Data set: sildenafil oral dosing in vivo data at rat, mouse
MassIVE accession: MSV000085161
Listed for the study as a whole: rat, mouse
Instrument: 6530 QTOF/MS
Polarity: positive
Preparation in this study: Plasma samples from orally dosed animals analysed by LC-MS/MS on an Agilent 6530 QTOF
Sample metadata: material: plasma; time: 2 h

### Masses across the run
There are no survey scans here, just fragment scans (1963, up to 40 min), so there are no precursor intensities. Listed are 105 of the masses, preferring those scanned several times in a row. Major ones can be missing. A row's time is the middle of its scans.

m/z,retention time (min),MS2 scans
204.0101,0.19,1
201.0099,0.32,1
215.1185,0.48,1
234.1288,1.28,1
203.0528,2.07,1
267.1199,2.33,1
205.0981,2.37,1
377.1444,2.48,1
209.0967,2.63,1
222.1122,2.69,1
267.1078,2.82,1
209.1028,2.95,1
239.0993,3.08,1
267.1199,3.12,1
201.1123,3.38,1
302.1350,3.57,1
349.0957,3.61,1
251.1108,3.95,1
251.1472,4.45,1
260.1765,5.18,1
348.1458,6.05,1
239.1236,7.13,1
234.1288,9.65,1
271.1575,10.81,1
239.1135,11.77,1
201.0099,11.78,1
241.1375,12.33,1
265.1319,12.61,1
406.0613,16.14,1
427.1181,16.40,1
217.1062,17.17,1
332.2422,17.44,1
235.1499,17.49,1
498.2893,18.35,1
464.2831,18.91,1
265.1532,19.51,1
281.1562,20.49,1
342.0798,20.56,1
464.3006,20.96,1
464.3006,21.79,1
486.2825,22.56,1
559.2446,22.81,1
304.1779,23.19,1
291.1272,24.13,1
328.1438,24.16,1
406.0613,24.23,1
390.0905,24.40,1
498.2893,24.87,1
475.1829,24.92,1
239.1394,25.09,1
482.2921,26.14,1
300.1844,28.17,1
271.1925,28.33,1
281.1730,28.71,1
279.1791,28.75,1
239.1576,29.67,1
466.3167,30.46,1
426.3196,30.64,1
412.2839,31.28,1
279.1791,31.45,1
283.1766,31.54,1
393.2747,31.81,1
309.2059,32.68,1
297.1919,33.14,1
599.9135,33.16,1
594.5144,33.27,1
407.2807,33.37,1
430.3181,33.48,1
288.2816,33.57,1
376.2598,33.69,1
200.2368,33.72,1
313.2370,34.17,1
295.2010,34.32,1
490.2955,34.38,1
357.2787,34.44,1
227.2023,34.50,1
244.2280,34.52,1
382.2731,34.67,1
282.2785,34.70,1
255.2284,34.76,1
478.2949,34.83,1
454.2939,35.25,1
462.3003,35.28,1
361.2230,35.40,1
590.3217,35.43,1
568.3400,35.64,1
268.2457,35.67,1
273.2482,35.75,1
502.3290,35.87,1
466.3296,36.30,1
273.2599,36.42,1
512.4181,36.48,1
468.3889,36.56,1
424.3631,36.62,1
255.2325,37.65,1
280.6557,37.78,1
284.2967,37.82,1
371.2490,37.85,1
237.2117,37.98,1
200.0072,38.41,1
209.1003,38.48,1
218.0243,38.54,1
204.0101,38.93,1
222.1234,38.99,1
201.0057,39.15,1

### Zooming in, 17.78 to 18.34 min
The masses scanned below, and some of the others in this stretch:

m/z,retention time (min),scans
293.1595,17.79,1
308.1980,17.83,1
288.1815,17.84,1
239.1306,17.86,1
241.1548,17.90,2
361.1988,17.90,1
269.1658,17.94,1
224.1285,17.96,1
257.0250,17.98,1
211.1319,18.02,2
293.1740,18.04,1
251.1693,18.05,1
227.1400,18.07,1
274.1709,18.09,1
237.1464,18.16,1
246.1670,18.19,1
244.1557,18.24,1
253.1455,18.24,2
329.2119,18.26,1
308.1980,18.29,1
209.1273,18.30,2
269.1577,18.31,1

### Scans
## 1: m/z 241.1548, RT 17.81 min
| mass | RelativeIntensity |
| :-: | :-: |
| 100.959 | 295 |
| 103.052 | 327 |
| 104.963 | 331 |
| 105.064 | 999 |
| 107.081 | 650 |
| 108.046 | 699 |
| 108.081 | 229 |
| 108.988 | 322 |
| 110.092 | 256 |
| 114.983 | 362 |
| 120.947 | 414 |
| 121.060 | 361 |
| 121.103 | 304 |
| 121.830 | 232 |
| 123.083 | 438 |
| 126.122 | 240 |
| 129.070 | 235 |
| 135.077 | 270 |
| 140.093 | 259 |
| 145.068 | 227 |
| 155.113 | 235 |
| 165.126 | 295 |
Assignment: Tentative composition C12H21N2O3+. This scan alone may not settle the call. Much of the strong signal is not assigned to this ion.

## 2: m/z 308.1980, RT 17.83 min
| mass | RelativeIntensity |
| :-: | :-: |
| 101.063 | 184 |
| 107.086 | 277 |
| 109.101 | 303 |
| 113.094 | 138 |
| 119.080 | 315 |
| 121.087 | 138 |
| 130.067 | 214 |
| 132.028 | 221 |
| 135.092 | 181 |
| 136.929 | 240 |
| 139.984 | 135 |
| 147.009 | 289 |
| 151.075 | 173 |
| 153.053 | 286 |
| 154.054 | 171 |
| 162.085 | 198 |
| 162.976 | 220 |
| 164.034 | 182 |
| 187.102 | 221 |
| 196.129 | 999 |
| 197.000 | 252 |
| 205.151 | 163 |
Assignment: Low-mass fragments fit 135.092 C8H11N2+, 109.101 C8H13+, 107.086 C8H11+. No formula scored well. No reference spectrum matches.

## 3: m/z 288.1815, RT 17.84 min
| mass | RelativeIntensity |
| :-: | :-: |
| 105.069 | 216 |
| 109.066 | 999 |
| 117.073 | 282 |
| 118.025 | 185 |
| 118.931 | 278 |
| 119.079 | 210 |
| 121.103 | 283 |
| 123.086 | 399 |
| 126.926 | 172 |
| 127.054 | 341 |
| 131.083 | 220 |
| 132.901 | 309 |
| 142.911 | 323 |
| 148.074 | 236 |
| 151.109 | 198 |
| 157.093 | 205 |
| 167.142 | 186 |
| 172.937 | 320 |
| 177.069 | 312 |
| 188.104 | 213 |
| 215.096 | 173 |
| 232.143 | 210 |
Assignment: C14H26NO5+; most likely C14H25NO5 as [M+H]+. No structure assigned. Much of the strong signal is not assigned to this ion.

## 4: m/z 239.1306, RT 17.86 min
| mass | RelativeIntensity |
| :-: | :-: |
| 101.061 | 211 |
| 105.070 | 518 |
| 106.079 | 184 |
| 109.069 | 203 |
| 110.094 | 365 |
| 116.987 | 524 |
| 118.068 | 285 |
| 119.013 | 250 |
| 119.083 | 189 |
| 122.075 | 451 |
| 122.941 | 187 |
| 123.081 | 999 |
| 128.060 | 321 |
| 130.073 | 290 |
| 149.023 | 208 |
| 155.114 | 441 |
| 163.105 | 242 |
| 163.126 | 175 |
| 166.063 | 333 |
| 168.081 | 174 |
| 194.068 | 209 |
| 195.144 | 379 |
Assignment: Low-mass fragments fit 105.070 C8H9+. No formula scored well. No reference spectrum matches.

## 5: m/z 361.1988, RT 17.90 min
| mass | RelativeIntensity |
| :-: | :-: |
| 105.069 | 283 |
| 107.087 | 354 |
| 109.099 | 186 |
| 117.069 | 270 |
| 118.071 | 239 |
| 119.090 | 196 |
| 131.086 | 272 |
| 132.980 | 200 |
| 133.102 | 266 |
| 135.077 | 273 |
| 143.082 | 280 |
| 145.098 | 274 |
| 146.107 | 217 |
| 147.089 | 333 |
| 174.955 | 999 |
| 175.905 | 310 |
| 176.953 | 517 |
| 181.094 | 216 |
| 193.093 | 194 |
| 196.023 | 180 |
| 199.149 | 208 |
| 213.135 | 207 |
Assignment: Tentative composition C19H30NaO5+. Much of the strong signal is not assigned to this ion.

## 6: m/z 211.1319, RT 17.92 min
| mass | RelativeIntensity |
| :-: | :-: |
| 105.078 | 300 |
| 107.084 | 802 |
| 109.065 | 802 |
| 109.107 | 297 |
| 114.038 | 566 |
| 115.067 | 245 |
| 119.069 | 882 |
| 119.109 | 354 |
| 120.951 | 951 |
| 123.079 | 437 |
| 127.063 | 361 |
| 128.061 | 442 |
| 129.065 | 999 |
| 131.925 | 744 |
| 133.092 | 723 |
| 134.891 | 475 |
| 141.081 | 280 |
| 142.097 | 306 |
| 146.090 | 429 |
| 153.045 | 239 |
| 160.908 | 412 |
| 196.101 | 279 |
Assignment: Low-mass fragments fit 142.097 C6H12N3O+, 109.065 C7H9O+. No formula scored well. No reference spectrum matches.

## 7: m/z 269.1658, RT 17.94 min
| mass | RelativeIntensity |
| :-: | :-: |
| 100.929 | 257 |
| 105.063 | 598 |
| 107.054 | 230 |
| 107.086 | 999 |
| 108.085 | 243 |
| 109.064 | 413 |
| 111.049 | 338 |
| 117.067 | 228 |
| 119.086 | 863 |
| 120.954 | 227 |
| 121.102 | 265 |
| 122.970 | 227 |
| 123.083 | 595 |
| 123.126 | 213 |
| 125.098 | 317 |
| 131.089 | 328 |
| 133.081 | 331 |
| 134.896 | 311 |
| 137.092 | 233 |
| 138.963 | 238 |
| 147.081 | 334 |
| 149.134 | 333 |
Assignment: Tentative composition C17H21N2O+. Much of the strong signal is not assigned to this ion.

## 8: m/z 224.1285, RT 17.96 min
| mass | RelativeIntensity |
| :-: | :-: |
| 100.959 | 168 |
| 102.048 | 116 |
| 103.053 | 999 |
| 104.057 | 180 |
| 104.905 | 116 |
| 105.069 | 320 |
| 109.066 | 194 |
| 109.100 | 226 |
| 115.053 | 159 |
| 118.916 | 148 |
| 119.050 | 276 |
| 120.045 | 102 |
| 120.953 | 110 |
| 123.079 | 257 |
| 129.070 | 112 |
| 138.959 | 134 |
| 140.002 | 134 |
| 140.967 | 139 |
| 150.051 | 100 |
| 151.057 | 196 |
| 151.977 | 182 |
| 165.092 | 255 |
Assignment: Ion formula C12H18NO3+; adduct and structure open.

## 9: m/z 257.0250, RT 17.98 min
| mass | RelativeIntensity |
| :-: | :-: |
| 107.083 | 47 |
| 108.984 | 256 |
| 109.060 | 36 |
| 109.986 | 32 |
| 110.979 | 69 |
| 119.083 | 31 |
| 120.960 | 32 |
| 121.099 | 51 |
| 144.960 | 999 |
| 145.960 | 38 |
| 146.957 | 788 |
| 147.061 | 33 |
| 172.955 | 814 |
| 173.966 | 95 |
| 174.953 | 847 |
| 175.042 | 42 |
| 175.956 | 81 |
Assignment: Reads as inorganic or metal-containing ion. Estimated probability 0.80.

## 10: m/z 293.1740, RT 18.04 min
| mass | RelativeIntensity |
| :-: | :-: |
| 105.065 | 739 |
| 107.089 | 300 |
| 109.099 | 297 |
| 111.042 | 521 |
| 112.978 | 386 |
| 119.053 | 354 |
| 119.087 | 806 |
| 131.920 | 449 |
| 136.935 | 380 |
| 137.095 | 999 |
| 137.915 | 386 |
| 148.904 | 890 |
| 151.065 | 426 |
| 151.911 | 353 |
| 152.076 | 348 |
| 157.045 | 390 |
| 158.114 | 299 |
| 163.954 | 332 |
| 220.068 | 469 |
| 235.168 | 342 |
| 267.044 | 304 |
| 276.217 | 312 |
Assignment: Low-mass fragments fit 119.087 C9H11+. No formula scored well. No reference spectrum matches.

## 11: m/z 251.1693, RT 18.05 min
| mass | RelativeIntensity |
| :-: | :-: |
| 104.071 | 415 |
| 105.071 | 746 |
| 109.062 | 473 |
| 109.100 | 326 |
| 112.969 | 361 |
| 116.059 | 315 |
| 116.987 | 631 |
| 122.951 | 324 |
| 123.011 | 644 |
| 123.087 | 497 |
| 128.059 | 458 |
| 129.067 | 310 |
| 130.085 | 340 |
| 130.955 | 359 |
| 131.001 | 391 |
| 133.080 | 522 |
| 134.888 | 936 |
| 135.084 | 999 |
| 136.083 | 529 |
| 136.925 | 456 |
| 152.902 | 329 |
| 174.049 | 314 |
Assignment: No formula scored well. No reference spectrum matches.

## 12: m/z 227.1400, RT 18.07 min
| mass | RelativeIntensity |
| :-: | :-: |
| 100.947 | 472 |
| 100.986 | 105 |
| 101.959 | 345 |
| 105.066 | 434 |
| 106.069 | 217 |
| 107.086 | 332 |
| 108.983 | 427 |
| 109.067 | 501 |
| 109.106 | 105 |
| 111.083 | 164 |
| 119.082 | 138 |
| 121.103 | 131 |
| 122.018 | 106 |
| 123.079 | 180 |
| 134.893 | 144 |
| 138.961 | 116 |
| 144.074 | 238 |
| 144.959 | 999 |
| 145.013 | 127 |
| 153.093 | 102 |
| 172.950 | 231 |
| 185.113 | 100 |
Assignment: Low-mass fragments fit 107.086 C8H11+. No formula scored well. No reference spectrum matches.

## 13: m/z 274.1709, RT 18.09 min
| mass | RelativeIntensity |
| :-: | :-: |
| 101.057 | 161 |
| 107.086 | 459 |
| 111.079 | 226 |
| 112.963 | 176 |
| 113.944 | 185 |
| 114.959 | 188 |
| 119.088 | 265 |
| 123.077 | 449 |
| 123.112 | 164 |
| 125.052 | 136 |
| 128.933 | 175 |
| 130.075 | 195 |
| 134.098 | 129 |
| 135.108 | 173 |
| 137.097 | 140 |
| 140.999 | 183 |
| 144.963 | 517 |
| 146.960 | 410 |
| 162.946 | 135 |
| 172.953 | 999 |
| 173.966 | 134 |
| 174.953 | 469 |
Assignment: No formula scored well. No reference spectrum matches.

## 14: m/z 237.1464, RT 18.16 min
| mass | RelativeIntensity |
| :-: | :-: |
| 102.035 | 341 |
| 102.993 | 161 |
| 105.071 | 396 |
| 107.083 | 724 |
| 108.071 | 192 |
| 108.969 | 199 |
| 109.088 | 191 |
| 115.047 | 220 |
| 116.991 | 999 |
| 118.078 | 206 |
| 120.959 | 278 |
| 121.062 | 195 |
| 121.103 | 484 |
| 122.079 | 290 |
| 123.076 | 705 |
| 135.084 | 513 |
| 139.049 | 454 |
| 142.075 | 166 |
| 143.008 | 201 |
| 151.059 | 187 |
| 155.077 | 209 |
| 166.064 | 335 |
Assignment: No formula scored well. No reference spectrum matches.

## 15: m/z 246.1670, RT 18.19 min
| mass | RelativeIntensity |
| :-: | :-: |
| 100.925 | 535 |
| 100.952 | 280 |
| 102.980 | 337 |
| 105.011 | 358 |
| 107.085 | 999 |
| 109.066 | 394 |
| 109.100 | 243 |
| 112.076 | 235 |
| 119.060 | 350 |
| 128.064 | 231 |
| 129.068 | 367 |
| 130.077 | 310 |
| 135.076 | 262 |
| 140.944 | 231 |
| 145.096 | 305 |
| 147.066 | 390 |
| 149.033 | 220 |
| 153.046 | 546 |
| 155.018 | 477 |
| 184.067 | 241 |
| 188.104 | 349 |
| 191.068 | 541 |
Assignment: No formula scored well. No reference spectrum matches.

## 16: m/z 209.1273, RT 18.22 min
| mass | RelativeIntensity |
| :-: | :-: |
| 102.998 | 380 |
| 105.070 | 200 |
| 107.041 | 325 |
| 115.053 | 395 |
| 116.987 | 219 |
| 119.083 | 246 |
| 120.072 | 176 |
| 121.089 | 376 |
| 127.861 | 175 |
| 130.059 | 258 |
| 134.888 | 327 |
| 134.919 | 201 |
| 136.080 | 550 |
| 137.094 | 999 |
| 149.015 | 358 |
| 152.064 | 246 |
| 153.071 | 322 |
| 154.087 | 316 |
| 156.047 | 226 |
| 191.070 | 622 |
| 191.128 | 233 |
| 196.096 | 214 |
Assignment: Low-mass fragments fit 105.070 C8H9+. No formula scored well. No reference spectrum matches.

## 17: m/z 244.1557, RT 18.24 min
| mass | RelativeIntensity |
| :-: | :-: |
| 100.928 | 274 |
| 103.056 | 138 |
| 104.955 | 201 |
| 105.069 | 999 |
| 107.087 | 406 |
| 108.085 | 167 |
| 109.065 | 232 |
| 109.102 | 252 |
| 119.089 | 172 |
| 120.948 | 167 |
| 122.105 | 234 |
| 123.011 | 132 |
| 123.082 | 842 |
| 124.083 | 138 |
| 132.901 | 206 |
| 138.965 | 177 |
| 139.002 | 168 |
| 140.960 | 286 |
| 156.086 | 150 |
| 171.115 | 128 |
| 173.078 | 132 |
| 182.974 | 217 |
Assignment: Low-mass fragments fit 109.102 C8H13+. No formula scored well. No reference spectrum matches.

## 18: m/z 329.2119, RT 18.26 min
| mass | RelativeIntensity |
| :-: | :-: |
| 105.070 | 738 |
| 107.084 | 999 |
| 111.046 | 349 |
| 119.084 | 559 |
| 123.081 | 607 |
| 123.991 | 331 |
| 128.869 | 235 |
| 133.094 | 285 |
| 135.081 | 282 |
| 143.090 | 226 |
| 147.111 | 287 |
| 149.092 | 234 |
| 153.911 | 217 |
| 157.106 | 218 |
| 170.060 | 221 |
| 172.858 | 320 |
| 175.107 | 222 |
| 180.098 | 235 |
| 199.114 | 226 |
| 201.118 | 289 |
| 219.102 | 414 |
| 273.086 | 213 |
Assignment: Ion formula C21H29O3+; adduct and structure open. Much of the strong signal is not assigned to this ion.

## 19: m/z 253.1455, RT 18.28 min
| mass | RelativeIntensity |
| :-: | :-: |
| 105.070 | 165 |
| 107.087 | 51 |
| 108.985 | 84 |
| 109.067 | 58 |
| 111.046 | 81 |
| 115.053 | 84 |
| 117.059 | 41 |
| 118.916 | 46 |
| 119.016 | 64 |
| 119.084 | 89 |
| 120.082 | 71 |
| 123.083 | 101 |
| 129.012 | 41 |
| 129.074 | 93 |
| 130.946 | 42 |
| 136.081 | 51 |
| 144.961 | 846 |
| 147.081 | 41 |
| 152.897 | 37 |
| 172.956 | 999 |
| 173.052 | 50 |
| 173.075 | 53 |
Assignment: Tentative composition C14H21O4+. The call may need more than this one scan. Much of the strong signal is not assigned to this ion.

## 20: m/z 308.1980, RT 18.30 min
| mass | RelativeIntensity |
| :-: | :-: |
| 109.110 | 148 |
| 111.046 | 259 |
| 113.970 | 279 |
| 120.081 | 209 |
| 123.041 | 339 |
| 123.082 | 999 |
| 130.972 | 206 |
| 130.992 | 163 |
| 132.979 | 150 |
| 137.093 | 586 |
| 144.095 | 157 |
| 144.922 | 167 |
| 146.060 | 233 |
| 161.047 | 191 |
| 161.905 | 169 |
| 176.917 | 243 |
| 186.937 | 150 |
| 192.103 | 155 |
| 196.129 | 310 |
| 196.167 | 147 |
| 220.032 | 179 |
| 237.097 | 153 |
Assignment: Low-mass fragments fit 120.081 C8H10N+. No formula scored well. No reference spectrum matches.

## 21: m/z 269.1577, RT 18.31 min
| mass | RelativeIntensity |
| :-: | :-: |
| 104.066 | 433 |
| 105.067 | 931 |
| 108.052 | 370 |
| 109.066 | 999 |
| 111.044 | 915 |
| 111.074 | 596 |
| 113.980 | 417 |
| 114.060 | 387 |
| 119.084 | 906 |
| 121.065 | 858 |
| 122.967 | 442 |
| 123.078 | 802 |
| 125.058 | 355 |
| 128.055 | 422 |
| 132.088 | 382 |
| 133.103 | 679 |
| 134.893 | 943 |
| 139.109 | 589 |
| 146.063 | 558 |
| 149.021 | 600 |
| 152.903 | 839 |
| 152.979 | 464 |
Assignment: Tentative composition C15H25O2S+. Much of the strong signal is not assigned to this ion.

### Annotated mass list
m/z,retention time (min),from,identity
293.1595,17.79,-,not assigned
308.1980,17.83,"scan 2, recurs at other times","not assigned (perhaps background, or a peak's tail)"
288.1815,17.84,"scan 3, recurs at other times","probably C14H25NO5 [M+H]+ (the spectrum may be mixed) (perhaps background, or a peak's tail)"
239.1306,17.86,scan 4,not assigned
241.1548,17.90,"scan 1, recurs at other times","tentatively C12H21N2O3+ (the spectrum may be mixed) (perhaps background, or a peak's tail)"
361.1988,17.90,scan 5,tentatively C19H30NaO5+ (the spectrum may be mixed)
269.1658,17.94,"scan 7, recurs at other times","tentatively C17H21N2O+ (the spectrum may be mixed) (perhaps background, or a peak's tail)"
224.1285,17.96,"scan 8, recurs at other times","probably C12H18NO3+ (perhaps background, or a peak's tail)"
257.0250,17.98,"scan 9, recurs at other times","probably an inorganic or metal-containing ion (perhaps background, or a peak's tail)"
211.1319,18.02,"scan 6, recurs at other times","not assigned (perhaps background, or a peak's tail)"
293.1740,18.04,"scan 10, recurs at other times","not assigned (perhaps background, or a peak's tail)"
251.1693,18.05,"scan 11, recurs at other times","not assigned (perhaps background, or a peak's tail)"
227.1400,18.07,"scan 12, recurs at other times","not assigned (perhaps background, or a peak's tail)"
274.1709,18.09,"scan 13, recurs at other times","not assigned (perhaps background, or a peak's tail)"
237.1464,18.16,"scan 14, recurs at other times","not assigned (perhaps background, or a peak's tail)"
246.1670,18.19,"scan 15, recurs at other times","not assigned (perhaps background, or a peak's tail)"
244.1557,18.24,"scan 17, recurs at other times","not assigned (perhaps background, or a peak's tail)"
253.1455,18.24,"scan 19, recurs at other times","tentatively C14H21O4+ (the spectrum may be mixed) (perhaps background, or a peak's tail)"
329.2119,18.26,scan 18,probably C21H29O3+ (the spectrum may be mixed)
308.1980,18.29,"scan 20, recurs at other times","not assigned (perhaps background, or a peak's tail)"
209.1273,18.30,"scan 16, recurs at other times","not assigned (perhaps background, or a peak's tail)"
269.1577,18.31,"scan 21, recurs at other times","tentatively C15H25O2S+ (the spectrum may be mixed) (perhaps background, or a peak's tail)"